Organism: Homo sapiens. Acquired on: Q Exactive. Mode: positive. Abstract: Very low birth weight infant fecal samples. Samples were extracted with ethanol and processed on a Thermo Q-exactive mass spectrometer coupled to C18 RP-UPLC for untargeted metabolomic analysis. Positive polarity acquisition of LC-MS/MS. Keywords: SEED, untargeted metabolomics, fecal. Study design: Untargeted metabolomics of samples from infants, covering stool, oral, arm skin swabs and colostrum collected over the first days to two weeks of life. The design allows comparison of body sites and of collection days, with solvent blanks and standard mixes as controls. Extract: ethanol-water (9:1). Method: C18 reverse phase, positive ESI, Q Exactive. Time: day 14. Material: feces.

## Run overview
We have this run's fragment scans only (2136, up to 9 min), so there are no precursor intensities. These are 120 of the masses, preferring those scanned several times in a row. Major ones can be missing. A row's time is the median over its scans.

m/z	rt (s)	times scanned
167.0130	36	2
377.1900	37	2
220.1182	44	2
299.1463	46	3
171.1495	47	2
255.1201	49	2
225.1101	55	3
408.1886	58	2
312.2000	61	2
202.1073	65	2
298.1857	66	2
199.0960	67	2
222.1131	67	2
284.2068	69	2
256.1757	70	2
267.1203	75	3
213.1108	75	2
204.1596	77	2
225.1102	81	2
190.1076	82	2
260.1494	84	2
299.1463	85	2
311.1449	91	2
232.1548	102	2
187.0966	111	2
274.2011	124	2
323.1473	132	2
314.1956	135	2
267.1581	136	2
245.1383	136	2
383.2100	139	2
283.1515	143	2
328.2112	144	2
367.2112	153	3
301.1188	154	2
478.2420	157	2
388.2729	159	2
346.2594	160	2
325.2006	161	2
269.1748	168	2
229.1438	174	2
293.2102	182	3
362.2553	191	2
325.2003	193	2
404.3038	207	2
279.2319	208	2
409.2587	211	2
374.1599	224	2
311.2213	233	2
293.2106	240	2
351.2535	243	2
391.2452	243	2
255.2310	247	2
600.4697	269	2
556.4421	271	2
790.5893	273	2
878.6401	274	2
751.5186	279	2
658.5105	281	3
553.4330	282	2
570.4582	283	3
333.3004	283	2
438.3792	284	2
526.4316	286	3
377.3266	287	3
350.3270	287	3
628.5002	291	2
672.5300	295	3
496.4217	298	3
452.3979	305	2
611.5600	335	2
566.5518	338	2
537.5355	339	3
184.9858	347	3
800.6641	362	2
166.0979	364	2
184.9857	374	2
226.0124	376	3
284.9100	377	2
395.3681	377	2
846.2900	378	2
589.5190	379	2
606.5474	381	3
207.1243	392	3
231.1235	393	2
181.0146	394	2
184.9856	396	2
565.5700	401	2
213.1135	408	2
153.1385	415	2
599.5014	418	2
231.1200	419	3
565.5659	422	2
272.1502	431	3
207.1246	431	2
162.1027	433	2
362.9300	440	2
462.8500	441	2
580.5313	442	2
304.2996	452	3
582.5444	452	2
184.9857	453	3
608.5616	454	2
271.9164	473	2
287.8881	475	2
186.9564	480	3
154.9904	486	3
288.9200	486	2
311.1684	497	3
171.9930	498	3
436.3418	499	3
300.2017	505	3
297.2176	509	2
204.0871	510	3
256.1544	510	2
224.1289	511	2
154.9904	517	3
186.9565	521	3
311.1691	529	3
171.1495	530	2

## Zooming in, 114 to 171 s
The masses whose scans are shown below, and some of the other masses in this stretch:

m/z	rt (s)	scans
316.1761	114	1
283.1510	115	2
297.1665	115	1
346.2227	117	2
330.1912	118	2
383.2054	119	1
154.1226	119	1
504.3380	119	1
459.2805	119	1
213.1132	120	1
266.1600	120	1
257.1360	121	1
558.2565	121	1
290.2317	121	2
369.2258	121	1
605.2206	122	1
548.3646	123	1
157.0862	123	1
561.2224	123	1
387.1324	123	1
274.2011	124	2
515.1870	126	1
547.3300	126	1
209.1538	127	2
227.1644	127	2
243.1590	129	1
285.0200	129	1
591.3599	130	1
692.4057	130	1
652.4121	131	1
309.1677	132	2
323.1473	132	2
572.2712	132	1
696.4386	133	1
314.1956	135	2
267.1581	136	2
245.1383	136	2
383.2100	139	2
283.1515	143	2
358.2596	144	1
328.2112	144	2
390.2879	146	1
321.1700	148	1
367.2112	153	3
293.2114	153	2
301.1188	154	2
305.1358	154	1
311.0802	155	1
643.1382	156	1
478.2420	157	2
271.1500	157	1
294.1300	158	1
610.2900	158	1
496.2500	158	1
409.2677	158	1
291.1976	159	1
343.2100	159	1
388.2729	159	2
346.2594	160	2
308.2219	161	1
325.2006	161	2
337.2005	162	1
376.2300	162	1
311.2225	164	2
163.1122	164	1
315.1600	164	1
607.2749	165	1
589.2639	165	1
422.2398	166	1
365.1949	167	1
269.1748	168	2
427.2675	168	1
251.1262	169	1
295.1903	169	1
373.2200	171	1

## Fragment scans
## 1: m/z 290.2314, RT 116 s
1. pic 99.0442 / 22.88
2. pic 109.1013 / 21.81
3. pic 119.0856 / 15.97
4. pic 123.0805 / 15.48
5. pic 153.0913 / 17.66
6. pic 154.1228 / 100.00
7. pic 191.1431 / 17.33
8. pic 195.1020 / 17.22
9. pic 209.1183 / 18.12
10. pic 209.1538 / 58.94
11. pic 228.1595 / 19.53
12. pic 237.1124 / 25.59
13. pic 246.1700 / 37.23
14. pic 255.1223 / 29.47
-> Best ion formula, uncertain: C15H32NO4+. (p = 0.56).
Peaks: 246.1700 C12H24NO4+ (loss of C3H8) | 228.1595 C12H22NO3+ | 209.1538 C13H21O2+ | 191.1431 C13H19O+ | 154.1228 C9H16NO+ | 153.0913 C9H13O2+ | 123.0805 C8H11O+ | 119.0856 C9H11+ | 109.1013 C8H13+ | 99.0442 C5H7O2+

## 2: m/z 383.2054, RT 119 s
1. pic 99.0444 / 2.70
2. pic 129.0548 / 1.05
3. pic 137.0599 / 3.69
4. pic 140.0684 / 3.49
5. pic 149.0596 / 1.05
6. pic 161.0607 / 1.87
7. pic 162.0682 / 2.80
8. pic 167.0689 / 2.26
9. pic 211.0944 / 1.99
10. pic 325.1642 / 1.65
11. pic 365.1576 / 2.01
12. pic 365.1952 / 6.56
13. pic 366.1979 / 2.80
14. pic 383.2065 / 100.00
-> Best ion formula, uncertain: C18H32NaO7+. This scan alone may not settle the call. (p = 0.71).
Peaks: 383.2065 C18H32NaO7+ precursor | 365.1952 C18H30NaO6+ (loss of H2O) | 211.0944 C9H16NaO4+ (loss of C9H16O3) | 167.0689 C7H12NaO3+ | 162.0682 C10H10O2+• | 161.0607 C10H9O2+ | 149.0596 C9H9O2+ | 137.0599 C8H9O2+ | 129.0548 C6H9O3+ | 99.0444 C5H7O2+

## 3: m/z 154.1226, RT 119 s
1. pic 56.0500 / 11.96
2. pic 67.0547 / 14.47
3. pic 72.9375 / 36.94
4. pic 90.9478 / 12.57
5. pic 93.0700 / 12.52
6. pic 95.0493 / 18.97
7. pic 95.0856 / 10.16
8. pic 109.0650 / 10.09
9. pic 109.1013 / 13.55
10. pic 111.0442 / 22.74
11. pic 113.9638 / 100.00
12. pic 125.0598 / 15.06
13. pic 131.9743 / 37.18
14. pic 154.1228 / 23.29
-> The ion is C9H16NO+. Much of the strong signal is not assigned to this ion.

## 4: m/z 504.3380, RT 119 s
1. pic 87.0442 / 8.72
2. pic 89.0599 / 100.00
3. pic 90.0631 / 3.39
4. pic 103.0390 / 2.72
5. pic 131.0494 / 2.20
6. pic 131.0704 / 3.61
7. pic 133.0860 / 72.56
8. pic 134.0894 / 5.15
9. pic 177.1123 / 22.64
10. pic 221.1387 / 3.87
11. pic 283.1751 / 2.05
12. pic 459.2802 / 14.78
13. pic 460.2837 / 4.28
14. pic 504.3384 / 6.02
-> [M+NH4]+ of C22H46O11; best candidate, uncertain: CCOCCOCCOCCOCCOCCOCCOCCOCCOCCOCCO. (p = 0.64). Class: Organooxygen compounds.
Peaks: 504.3384 C22H50NO11+ precursor | 459.2802 C20H43O11+ (loss of C2H7N) | 177.1123 C8H17O4+ | 133.0860 C6H13O3+ | 89.0599 C4H9O2+ | 87.0442 C4H7O2+
Chance of each structure for C22H46O11 [M+NH4]+: CCOCCOCCOCCOCCOCCOCCOCCOCCOCCOCCO, p=0.64 | OCCOCCOCCOCCOCCCCOCCOCCOCCOCCOCCO, p=0.03 | none of these, p=0.33

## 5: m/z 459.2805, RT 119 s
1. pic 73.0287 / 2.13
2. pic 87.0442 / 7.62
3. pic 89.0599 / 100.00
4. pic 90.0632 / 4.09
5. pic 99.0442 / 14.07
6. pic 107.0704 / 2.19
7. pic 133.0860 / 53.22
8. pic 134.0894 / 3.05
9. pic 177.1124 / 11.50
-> Likely decaethylene glycol, OCCOCCOCCOCCOCCOCCOCCOCCOCCOCCO (C20H42O11, [M+H]+). (p = 0.77).
Peaks: 177.1124 C8H17O4+ from *CCOCCOCCOCCO | 133.0860 C6H13O3+ from *CCOCCOCCO | 99.0442 C5H7O2+ | 89.0599 C4H9O2+ from *CCOCCO | 87.0442 C4H7O2+
Chance of each structure for C20H42O11 [M+H]+: decaethylene glycol, OCCOCCOCCOCCOCCOCCOCCOCCOCCOCCO, p=0.77 | none of these, p=0.23

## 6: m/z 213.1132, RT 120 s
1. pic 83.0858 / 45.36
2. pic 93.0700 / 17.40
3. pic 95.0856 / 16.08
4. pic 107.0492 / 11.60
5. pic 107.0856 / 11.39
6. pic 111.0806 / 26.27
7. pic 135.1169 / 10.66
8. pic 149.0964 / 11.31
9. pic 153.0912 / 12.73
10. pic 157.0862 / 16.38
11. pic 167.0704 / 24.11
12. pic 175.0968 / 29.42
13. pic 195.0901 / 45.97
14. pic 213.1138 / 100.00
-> Best ion formula, uncertain: C11H17O4+. (p = 0.88).
Peaks: 213.1138 C11H17O4+ precursor | 175.0968 C8H15O4+ (loss of C3H2) | 167.0704 C9H11O3+ (loss of C2H6O) | 157.0862 C8H13O3+ (loss of C3H4O) | 153.0912 C9H13O2+ (loss of C2H4O2) | 149.0964 C10H13O+ (loss of CH2O2 + H2O) | 135.1169 C10H15+ (loss of CH2O4) | 111.0806 C7H11O+ (loss of C4H6O3) | 107.0856 C8H11+ (loss of C3H6O4) | 107.0492 C7H7O+ (loss of C4H10O3) | 95.0856 C7H11+ (loss of C4H6O4) | 93.0700 C7H9+ (loss of C4H8O4) | 83.0858 C6H11+ (loss of C5H6O4)

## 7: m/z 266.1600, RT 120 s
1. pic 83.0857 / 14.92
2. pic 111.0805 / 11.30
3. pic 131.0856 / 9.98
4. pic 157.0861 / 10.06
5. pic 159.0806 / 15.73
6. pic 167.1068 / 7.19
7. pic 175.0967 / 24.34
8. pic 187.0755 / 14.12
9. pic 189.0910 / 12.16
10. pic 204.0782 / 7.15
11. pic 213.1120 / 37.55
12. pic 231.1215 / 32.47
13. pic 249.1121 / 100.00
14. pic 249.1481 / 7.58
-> The ion is C11H24NO6+. Much of the strong signal is not assigned to this ion.

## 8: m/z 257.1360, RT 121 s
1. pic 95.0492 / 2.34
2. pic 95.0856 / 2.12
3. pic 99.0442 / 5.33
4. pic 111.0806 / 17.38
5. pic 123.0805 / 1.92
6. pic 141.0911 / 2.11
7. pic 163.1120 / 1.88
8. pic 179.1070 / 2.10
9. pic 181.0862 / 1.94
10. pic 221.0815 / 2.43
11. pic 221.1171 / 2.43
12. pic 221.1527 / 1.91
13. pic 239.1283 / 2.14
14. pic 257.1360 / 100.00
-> C11H22NaO5+; most likely C11H22O5 as [M+Na]+. No structure assigned. Another ion of the same compound would help confirm this. (p = 0.89).
Peaks: 257.1360 C11H22NaO5+ precursor | 179.1070 C11H15O2+ | 163.1120 C11H15O+ | 141.0911 C8H13O2+ | 123.0805 C8H11O+ | 111.0806 C7H11O+ | 99.0442 C5H7O2+ | 95.0856 C7H11+ | 95.0492 C6H7O+

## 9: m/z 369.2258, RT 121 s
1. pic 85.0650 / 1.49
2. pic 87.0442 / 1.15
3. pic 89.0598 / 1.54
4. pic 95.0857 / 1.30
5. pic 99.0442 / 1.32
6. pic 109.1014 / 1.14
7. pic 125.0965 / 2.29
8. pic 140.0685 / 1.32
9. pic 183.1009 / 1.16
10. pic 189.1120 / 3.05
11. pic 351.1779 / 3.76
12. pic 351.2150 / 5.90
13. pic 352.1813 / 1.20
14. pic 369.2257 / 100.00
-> C20H33O6+; most likely C20H32O6 as [M+H]+. No structure assigned. This scan alone may not settle the call. (p = 0.74).
Peaks: 369.2257 C20H33O6+ precursor | 351.2150 C20H31O5+ (loss of H2O) | 189.1120 C9H17O4+ (loss of C11H16O2) | 183.1009 C10H15O3+ (loss of C10H18O3) | 125.0965 C8H13O+ | 109.1014 C8H13+ | 99.0442 C5H7O2+ | 95.0857 C7H11+ | 89.0598 C4H9O2+ | 87.0442 C4H7O2+ | 85.0650 C5H9O+

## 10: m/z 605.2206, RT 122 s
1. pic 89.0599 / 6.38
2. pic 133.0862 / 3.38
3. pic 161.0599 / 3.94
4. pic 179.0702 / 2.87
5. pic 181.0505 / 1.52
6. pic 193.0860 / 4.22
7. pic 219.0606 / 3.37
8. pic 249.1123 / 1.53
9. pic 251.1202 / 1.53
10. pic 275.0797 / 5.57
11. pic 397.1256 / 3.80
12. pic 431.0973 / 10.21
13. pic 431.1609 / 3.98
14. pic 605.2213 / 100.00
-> [M+Na]+ of C28H38O13; probably Lyoniresinol 9'-glucoside, COc1cc(C2c3c(cc(OC)c(O)c3OC)CC(CO)C2COC2OC(CO)C(O)C(O)C2O)cc(OC)c1O or a near isomer. (p = 0.76).
Peaks: 605.2213 C28H38NaO13+ precursor | 431.0973 C19H20NaO10+ (loss of C9H18O3) | 397.1256 C20H22NaO7+ | 249.1123 C14H17O4+ | 193.0860 C11H13O3+ | 181.0505 C9H9O4+ | 179.0702 C10H11O3+ | 161.0599 C10H9O2+ | 133.0862 C6H13O3+ | 89.0599 C4H9O2+
Chance of each structure for C28H38O13 [M+Na]+: Lyoniresinol 9'-glucoside, COc1cc(C2c3c(cc(OC)c(O)c3OC)CC(CO)C2COC2OC(CO)C(O)C(O)C2O)cc(OC)c1O, p=0.48 | Lyoniresinol 9-glucoside, COc1cc(C2c3c(cc(OC)c(O)c3OC)CC(COC3OC(CO)C(O)C(O)C3O)C2CO)cc(OC)c1O, p=0.04 | none of these, p=0.48

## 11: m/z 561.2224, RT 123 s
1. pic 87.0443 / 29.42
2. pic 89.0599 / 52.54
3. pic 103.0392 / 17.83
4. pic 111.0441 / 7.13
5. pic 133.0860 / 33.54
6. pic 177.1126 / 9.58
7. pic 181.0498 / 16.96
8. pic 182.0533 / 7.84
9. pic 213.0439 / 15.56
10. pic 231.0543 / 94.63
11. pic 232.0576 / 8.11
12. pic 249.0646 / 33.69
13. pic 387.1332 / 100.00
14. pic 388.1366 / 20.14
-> Low-mass fragments fit 103.0392 C4H7O3+, 89.0599 C4H9O2+, 87.0443 C4H7O2+.

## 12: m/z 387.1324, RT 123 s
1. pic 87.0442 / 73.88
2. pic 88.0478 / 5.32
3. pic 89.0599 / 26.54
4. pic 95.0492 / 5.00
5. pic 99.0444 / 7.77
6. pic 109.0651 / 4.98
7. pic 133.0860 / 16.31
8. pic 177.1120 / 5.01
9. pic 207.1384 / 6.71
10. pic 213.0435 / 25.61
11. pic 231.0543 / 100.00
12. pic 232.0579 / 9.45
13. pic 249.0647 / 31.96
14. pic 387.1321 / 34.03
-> Low-mass fragments fit 89.0599 C4H9O2+, 87.0442 C4H7O2+.

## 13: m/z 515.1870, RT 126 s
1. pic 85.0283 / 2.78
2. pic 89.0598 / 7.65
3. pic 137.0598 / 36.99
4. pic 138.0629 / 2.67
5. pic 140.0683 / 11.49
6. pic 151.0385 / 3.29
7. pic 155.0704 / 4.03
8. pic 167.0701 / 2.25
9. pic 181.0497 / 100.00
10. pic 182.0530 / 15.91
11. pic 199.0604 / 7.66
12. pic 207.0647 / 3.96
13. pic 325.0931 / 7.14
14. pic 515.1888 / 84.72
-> C25H32NaO10+; most likely C25H32O10 as [M+Na]+. No structure assigned. (p = 0.77).
Peaks: 515.1888 C25H32NaO10+ precursor | 325.0931 C15H17O8+ (loss of C10H15NaO2) | 199.0604 C9H11O5+ | 181.0497 C9H9O4+ | 155.0704 C8H11O3+ | 137.0598 C8H9O2+ | 89.0598 C4H9O2+
Chance of each structure for C25H32O10 [M+Na]+: COc1cc(C(=O)OCC2OC(OC(C)CCc3ccccc3)C(O)C(O)C2O)cc(OC)c1O (in silico), p=0.20 | none of these, p=0.80

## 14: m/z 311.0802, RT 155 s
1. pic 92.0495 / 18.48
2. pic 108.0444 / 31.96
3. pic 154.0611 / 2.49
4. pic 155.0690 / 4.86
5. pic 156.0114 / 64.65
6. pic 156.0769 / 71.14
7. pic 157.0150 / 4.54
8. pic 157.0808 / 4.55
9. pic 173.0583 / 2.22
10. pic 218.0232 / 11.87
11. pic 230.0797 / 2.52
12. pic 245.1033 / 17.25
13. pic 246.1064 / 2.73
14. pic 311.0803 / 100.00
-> Neutral formula C12H14N4O4S ([M+H]+); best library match Sulfadimethoxine, SMILES O=S(=O)(Nc1cc(OC)nc(OC)n1)c1ccc(N)cc1. Alternative with the same formula: Sulfadoxine (COc1ncnc(NS(=O)(=O)c2ccc(N)cc2)c1OC).
Peaks: 311.0803 C12H15N4O4S+ precursor | 245.1033 C12H13N4O2+ (loss of H2O2S) | 218.0232 C6H8N3O4S+ (loss of C6H7N) | 156.0769 C6H10N3O2+ (loss of C6H5NO2S) | 156.0114 C6H6NO2S+ (loss of C6H9N3O2) | 154.0611 C6H8N3O2+ (loss of C6H7NO2S) | 108.0444 C6H6NO+ | 92.0495 C6H6N+

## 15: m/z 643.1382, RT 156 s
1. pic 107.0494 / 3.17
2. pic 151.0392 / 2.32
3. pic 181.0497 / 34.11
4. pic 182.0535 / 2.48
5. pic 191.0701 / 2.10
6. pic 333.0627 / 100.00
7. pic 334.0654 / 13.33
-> Comes out with scan 14, and the two masses fit one molecule, C12H14N4O4S, as [M+H]+ there and [2M+Na]+ here. [2M+Na]+ of C12H14N4O4S; best candidate, uncertain: Sulfadimethoxine, COc1cc(NS(=O)(=O)c2ccc(N)cc2)nc(OC)n1. (p = 0.67) Class: Benzene and substituted derivatives. Another ion of the same compound would help confirm this.

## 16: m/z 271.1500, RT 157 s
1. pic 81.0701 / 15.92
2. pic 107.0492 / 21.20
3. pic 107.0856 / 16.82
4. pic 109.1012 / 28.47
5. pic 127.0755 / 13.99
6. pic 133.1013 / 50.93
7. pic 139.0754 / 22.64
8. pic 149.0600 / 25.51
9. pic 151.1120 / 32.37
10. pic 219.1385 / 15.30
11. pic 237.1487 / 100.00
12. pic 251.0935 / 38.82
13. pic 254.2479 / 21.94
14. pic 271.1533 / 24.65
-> Low-mass fragments fit 133.1013 C10H13+, 109.1012 C8H13+, 107.0856 C8H11+, 81.0701 C6H9+.

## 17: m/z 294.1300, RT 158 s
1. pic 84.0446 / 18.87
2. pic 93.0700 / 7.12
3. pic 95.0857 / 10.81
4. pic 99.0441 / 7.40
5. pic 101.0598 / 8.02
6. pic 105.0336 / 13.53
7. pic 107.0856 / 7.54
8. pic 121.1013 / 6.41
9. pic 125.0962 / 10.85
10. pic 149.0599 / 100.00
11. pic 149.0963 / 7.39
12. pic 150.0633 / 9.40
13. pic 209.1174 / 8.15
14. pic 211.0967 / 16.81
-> Low-mass fragments fit 121.1013 C9H13+, 107.0856 C8H11+, 95.0857 C7H11+, 93.0700 C7H9+, 84.0446 C4H6NO+. Tentative formulas, best first: C10H20N3O7+, score 0.24.

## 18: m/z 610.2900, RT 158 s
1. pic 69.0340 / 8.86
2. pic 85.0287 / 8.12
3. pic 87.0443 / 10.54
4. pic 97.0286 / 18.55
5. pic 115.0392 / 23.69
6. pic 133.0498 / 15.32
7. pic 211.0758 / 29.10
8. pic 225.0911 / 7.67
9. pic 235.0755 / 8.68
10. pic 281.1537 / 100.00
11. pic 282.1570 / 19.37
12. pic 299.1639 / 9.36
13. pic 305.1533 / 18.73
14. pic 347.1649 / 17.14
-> Tentatively Aceroside III, OCC1(O)COC(OCC2OC(OC3CCCCc4ccc(O)c(c4)Oc4ccc(cc4)CC3)C(O)C(O)C2O)C1O or a related isomer (C30H40O12, [M+NH4]+). (p = 0.52).
Peaks: 305.1533 C21H21O2+ | 299.1639 C19H23O3+ | 281.1537 C19H21O2+ | 235.0755 C16H11O2+ | 225.0911 C15H13O2+ | 211.0758 C14H11O2+ | 133.0498 C5H9O4+ | 115.0392 C5H7O3+ | 97.0286 C5H5O2+ | 87.0443 C4H7O2+ | 85.0287 C4H5O2+ | 69.0340 C4H5O+
Chance of each structure for C30H40O12 [M+NH4]+: Aceroside III, OCC1(O)COC(OCC2OC(OC3CCCCc4ccc(O)c(c4)Oc4ccc(cc4)CC3)C(O)C(O)C2O)C1O, p=0.34 | OCC1(O)COC(OCC2OC(OC3CCCCc4ccc(O)c(c4)Oc4cccc(c4)CC3)C(O)C(O)C2O)C1O, p=0.13 | none of these, p=0.53

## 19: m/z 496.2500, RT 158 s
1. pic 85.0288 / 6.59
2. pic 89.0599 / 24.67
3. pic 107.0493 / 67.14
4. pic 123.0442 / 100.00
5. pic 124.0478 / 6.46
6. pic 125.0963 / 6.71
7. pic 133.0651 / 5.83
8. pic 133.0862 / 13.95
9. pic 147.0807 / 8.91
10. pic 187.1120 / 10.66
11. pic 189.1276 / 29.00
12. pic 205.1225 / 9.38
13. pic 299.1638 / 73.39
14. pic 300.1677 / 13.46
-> C25H38NO9+; most likely C25H34O9 as [M+NH4]+. No structure assigned. (p = 0.88).
Peaks: 299.1638 C19H23O3+ (loss of C6H15NO6) | 205.1225 C13H17O2+ | 189.1276 C13H17O+ | 187.1120 C13H15O+ | 147.0807 C10H11O+ | 133.0862 C6H13O3+ | 133.0651 C9H9O+ | 125.0963 C8H13O+ | 123.0442 C7H7O2+ | 107.0493 C7H7O+ | 89.0599 C4H9O2+ | 85.0288 C4H5O2+

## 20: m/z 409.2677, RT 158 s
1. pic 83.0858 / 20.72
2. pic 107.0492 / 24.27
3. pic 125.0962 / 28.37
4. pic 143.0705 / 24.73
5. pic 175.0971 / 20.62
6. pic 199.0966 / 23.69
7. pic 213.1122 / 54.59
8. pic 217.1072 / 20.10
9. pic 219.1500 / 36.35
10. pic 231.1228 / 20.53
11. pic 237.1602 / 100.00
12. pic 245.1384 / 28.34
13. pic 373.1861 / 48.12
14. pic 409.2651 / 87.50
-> Low-mass fragments fit 83.0858 C6H11+.

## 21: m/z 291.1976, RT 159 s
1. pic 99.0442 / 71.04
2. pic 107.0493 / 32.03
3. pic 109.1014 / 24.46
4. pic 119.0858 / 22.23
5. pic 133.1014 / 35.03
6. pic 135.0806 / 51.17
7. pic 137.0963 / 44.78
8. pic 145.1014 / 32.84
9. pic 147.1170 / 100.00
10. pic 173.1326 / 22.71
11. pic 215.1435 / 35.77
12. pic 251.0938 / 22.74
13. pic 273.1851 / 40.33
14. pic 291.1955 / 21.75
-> Best ion formula, uncertain: C18H27O3+. (p = 0.80).
Peaks: 291.1955 C18H27O3+ precursor | 273.1851 C18H25O2+ (loss of H2O) | 215.1435 C15H19O+ (loss of C3H8O2) | 173.1326 C13H17+ (loss of C5H10O3) | 147.1170 C11H15+ (loss of C7H12O3) | 145.1014 C11H13+ (loss of C7H14O3) | 137.0963 C9H13O+ (loss of C9H14O2) | 135.0806 C9H11O+ (loss of C9H16O2) | 133.1014 C10H13+ (loss of C8H14O3) | 119.0858 C9H11+ (loss of C9H16O3) | 109.1014 C8H13+ (loss of C10H14O3) | 107.0493 C7H7O+ (loss of C11H20O2) | 99.0442 C5H7O2+ (loss of C13H20O)

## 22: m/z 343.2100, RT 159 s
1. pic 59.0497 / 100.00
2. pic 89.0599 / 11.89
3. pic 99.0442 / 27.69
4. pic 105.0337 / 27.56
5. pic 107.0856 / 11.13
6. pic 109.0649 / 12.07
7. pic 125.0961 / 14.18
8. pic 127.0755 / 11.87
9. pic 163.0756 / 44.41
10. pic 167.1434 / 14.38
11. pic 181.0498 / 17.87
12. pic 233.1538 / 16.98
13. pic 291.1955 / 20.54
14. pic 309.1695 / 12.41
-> Best ion formula, uncertain: C18H31O6+. (p = 0.78).
Peaks: 309.1695 C17H25O5+ | 233.1538 C15H21O2+ | 181.0498 C9H9O4+ | 167.1434 C11H19O+ (loss of C7H12O5) | 163.0756 C10H11O2+ | 127.0755 C7H11O2+ | 125.0961 C8H13O+ | 109.0649 C7H9O+ | 107.0856 C8H11+ | 105.0337 C7H5O+ | 99.0442 C5H7O2+ | 89.0599 C4H9O2+ | 59.0497 C3H7O+

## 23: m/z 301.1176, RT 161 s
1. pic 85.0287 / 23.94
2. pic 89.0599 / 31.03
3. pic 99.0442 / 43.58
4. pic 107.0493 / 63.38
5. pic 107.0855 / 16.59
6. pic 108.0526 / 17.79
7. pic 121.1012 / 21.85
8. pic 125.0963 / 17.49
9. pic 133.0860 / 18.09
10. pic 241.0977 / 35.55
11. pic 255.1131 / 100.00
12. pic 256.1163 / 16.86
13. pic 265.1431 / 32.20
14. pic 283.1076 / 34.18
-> C16H17N2O4+; most likely C16H16N2O4 as [M+H]+. No structure assigned. (p = 0.82).
Peaks: 283.1076 C16H15N2O3+ (loss of H2O) | 255.1131 C15H15N2O2+ (loss of CH2O2) | 241.0977 C14H13N2O2+ (loss of C2H4O2) | 125.0963 C8H13O+ (loss of C8H4N2O3) | 121.1012 C9H13+ (loss of C7H4N2O4) | 107.0855 C8H11+ (loss of C8H6N2O4) | 107.0493 C7H7O+ (loss of C9H10N2O3) | 99.0442 C5H7O2+ | 85.0287 C4H5O2+

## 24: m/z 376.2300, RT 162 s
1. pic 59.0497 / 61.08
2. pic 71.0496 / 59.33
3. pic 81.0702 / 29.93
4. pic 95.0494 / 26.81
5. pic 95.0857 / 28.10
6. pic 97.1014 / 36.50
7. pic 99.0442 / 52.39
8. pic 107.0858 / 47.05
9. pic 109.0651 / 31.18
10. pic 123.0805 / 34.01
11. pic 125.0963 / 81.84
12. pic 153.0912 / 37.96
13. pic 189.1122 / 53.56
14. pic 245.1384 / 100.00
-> C18H34NO7+; most likely C18H30O7 as [M+NH4]+. No structure assigned. (p = 0.94).
Peaks: 245.1384 C12H21O5+ (loss of C6H13NO2) | 189.1122 C9H17O4+ (loss of C9H17NO3) | 153.0912 C9H13O2+ | 125.0963 C8H13O+ | 123.0805 C8H11O+ | 109.0651 C7H9O+ | 107.0858 C8H11+ | 99.0442 C5H7O2+ | 97.1014 C7H13+ | 95.0857 C7H11+ | 95.0494 C6H7O+ | 81.0702 C6H9+ | 71.0496 C4H7O+ | 59.0497 C3H7O+

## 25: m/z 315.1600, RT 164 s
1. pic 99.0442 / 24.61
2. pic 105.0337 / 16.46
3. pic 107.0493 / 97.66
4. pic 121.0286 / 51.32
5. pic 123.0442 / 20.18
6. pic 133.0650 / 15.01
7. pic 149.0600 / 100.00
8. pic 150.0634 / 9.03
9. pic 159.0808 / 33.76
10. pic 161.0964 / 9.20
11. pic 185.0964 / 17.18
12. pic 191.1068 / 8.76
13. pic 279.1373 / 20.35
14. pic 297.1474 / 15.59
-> The ion is C19H23O4+. (p = 1.00).
Peaks: 297.1474 C19H21O3+ (loss of H2O) | 279.1373 C19H19O2+ (loss of 2 H2O) | 191.1068 C12H15O2+ (loss of C7H8O2) | 185.0964 C13H13O+ (loss of C6H10O3) | 161.0964 C11H13O+ (loss of C8H10O3) | 159.0808 C11H11O+ (loss of C8H12O3) | 149.0600 C9H9O2+ (loss of C10H14O2) | 133.0650 C9H9O+ (loss of C10H14O3) | 123.0442 C7H7O2+ (loss of C12H16O2) | 121.0286 C7H5O2+ (loss of C12H18O2) | 107.0493 C7H7O+ | 105.0337 C7H5O+ | 99.0442 C5H7O2+

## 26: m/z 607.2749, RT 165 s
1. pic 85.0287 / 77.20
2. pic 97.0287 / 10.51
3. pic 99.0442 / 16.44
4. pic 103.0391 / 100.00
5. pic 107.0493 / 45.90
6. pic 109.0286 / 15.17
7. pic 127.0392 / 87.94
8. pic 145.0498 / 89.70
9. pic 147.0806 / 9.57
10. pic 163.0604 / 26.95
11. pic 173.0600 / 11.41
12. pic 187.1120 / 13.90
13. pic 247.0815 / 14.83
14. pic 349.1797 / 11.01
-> C31H43O12+; most likely C31H42O12 as [M+H]+. No structure assigned. (p = 0.90).
Peaks: 349.1797 C23H25O3+ | 247.0815 C10H15O7+ | 187.1120 C13H15O+ | 173.0600 C11H9O2+ | 163.0604 C6H11O5+ | 147.0806 C10H11O+ | 145.0498 C6H9O4+ | 127.0392 C6H7O3+ | 109.0286 C6H5O2+ | 107.0493 C7H7O+ | 103.0391 C4H7O3+ | 99.0442 C5H7O2+ | 97.0287 C5H5O2+ | 85.0287 C4H5O2+
Chance of each structure for C31H42O12 [M+H]+: CC(O)(CC(=O)O)CC(=O)OCC1OC(OC(CCCCc2ccc(O)cc2)CCc2ccc(O)cc2)C(O)C(O)C1O (in silico), p=0.13 | none of these, p=0.87

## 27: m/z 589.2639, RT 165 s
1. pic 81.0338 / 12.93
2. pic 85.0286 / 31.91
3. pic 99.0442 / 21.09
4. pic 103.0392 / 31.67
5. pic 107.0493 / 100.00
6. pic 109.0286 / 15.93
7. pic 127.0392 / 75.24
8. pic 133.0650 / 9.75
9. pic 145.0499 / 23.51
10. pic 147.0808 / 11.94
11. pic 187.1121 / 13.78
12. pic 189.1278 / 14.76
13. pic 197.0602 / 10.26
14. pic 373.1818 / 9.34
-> Comes out with scan 26, and together they fit one molecule, C31H42O12, as [M+H]+ there and [M+H-H2O]+ here. So this ion is probably C31H41O11+.
Peaks: 197.0602 C13H9O2+ | 189.1278 C13H17O+ | 187.1121 C13H15O+ | 147.0808 C10H11O+ | 145.0499 C6H9O4+ | 133.0650 C9H9O+ | 127.0392 C6H7O3+ | 109.0286 C6H5O2+ | 107.0493 C7H7O+ | 103.0392 C4H7O3+ | 99.0442 C5H7O2+ | 85.0286 C4H5O2+ | 81.0338 C5H5O+

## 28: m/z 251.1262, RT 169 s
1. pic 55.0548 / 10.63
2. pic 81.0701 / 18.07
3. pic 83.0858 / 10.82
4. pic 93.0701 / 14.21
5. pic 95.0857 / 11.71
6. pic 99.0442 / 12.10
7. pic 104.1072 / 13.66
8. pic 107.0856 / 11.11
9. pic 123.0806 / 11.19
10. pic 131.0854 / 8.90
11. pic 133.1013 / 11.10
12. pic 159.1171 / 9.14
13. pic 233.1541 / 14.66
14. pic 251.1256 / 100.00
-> C12H20NaO4+; most likely C12H20O4 as [M+Na]+. No structure assigned. (p = 0.92).
Peaks: 251.1256 C12H20NaO4+ precursor | 159.1171 C12H15+ | 133.1013 C10H13+ | 131.0854 C10H11+ | 123.0806 C8H11O+ (loss of C4H9NaO3) | 107.0856 C8H11+ (loss of C4H9NaO4) | 99.0442 C5H7O2+ (loss of C7H13NaO2) | 95.0857 C7H11+ (loss of C5H9NaO4) | 93.0701 C7H9+ (loss of C5H11NaO4) | 83.0858 C6H11+ (loss of C6H9NaO4) | 81.0701 C6H9+ (loss of C6H11NaO4) | 55.0548 C4H7+ (loss of C8H13NaO4)

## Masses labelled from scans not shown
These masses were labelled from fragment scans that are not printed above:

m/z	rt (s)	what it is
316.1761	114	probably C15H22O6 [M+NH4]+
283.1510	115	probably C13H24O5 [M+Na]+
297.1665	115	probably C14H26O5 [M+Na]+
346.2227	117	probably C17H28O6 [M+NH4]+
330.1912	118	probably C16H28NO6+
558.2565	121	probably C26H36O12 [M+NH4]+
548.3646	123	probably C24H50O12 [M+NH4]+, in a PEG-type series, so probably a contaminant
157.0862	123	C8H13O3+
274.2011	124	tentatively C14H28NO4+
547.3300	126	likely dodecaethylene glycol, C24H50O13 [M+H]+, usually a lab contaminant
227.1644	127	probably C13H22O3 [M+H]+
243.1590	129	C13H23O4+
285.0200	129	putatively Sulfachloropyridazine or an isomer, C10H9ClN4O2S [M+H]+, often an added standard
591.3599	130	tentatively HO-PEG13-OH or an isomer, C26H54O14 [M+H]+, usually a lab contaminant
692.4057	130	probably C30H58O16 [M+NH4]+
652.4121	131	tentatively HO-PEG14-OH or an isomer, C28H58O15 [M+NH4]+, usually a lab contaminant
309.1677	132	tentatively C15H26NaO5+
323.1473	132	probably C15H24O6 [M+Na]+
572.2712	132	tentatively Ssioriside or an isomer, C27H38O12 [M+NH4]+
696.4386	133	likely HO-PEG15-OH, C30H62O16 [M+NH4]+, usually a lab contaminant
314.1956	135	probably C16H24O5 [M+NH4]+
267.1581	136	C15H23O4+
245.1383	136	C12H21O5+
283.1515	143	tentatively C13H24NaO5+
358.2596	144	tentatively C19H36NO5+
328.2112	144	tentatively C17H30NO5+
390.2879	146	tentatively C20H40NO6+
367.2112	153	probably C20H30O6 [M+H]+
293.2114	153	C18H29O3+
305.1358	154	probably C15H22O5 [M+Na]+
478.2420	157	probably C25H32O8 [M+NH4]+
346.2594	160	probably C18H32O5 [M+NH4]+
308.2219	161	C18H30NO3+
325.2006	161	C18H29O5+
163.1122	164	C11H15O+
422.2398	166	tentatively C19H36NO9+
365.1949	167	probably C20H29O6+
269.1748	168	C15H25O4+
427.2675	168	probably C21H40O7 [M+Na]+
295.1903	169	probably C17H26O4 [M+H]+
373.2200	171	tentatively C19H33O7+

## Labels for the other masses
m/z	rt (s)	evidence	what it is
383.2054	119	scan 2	tentatively C18H32NaO7+
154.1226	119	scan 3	probably C9H16NO+ (the spectrum may be mixed)
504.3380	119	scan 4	tentatively CCOCCOCCOCCOCCOCCOCCOCCOCCOCCOCCO, C22H46O11 [M+NH4]+, usually a lab contaminant
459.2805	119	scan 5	likely decaethylene glycol, C20H42O11 [M+H]+, usually a lab contaminant
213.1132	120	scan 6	tentatively C11H17O4+
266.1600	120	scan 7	probably C11H24NO6+ (the spectrum may be mixed)
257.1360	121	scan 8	probably C11H22O5 [M+Na]+
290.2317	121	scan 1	tentatively C15H32NO4+
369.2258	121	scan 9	probably C20H32O6 [M+H]+
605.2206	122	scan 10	likely Lyoniresinol 9'-glucoside or an isomer, C28H38O13 [M+Na]+
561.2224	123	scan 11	unknown
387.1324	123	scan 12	unknown
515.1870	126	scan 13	probably C25H32O10 [M+Na]+
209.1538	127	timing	probably [M+H-H2O]+ of the molecule that gives 227.1644 (C13H22O3)
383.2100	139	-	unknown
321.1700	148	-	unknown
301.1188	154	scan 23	probably C16H16N2O4 [M+H]+
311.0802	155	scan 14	putatively Sulfadimethoxine or an isomer, C12H14N4O4S [M+H]+, often an added standard
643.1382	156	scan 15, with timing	probably [2M+Na]+ of the molecule that gives 311.0802 (putatively Sulfadimethoxine or an isomer), often an added standard
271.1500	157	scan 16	unknown
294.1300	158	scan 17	unknown
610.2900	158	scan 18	tentatively Aceroside III or an isomer, C30H40O12 [M+NH4]+
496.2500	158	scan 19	probably C25H34O9 [M+NH4]+
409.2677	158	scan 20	unknown
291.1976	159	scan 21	tentatively C18H27O3+
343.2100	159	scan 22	tentatively C18H31O6+
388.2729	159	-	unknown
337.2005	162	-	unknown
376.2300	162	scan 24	probably C18H30O7 [M+NH4]+
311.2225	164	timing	probably [M+H-H2O]+ of the molecule that gives 346.2594 (C18H32O5)
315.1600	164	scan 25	C19H23O4+
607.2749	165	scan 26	probably C31H42O12 [M+H]+
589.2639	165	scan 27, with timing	probably [M+H-H2O]+ of the molecule that gives 607.2749 (C31H42O12)
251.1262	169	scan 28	probably C12H20O4 [M+Na]+

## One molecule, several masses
- At 127 s, 2 masses probably come from one molecule, C13H22O3: 227.1644 [M+H]+ and 209.1538 [M+H-H2O]+.
- At 155 s, 2 masses probably come from one molecule, putatively Sulfadimethoxine or an isomer (C12H14N4O4S), often an added standard: 311.0802 [M+H]+ and 643.1382 [2M+Na]+.
- At 160 s, 2 masses probably come from one molecule, C18H32O5: 346.2594 [M+NH4]+ and 311.2225 [M+H-H2O]+.
- At 165 s, 2 masses probably come from one molecule, C31H42O12: 607.2749 [M+H]+ and 589.2639 [M+H-H2O]+.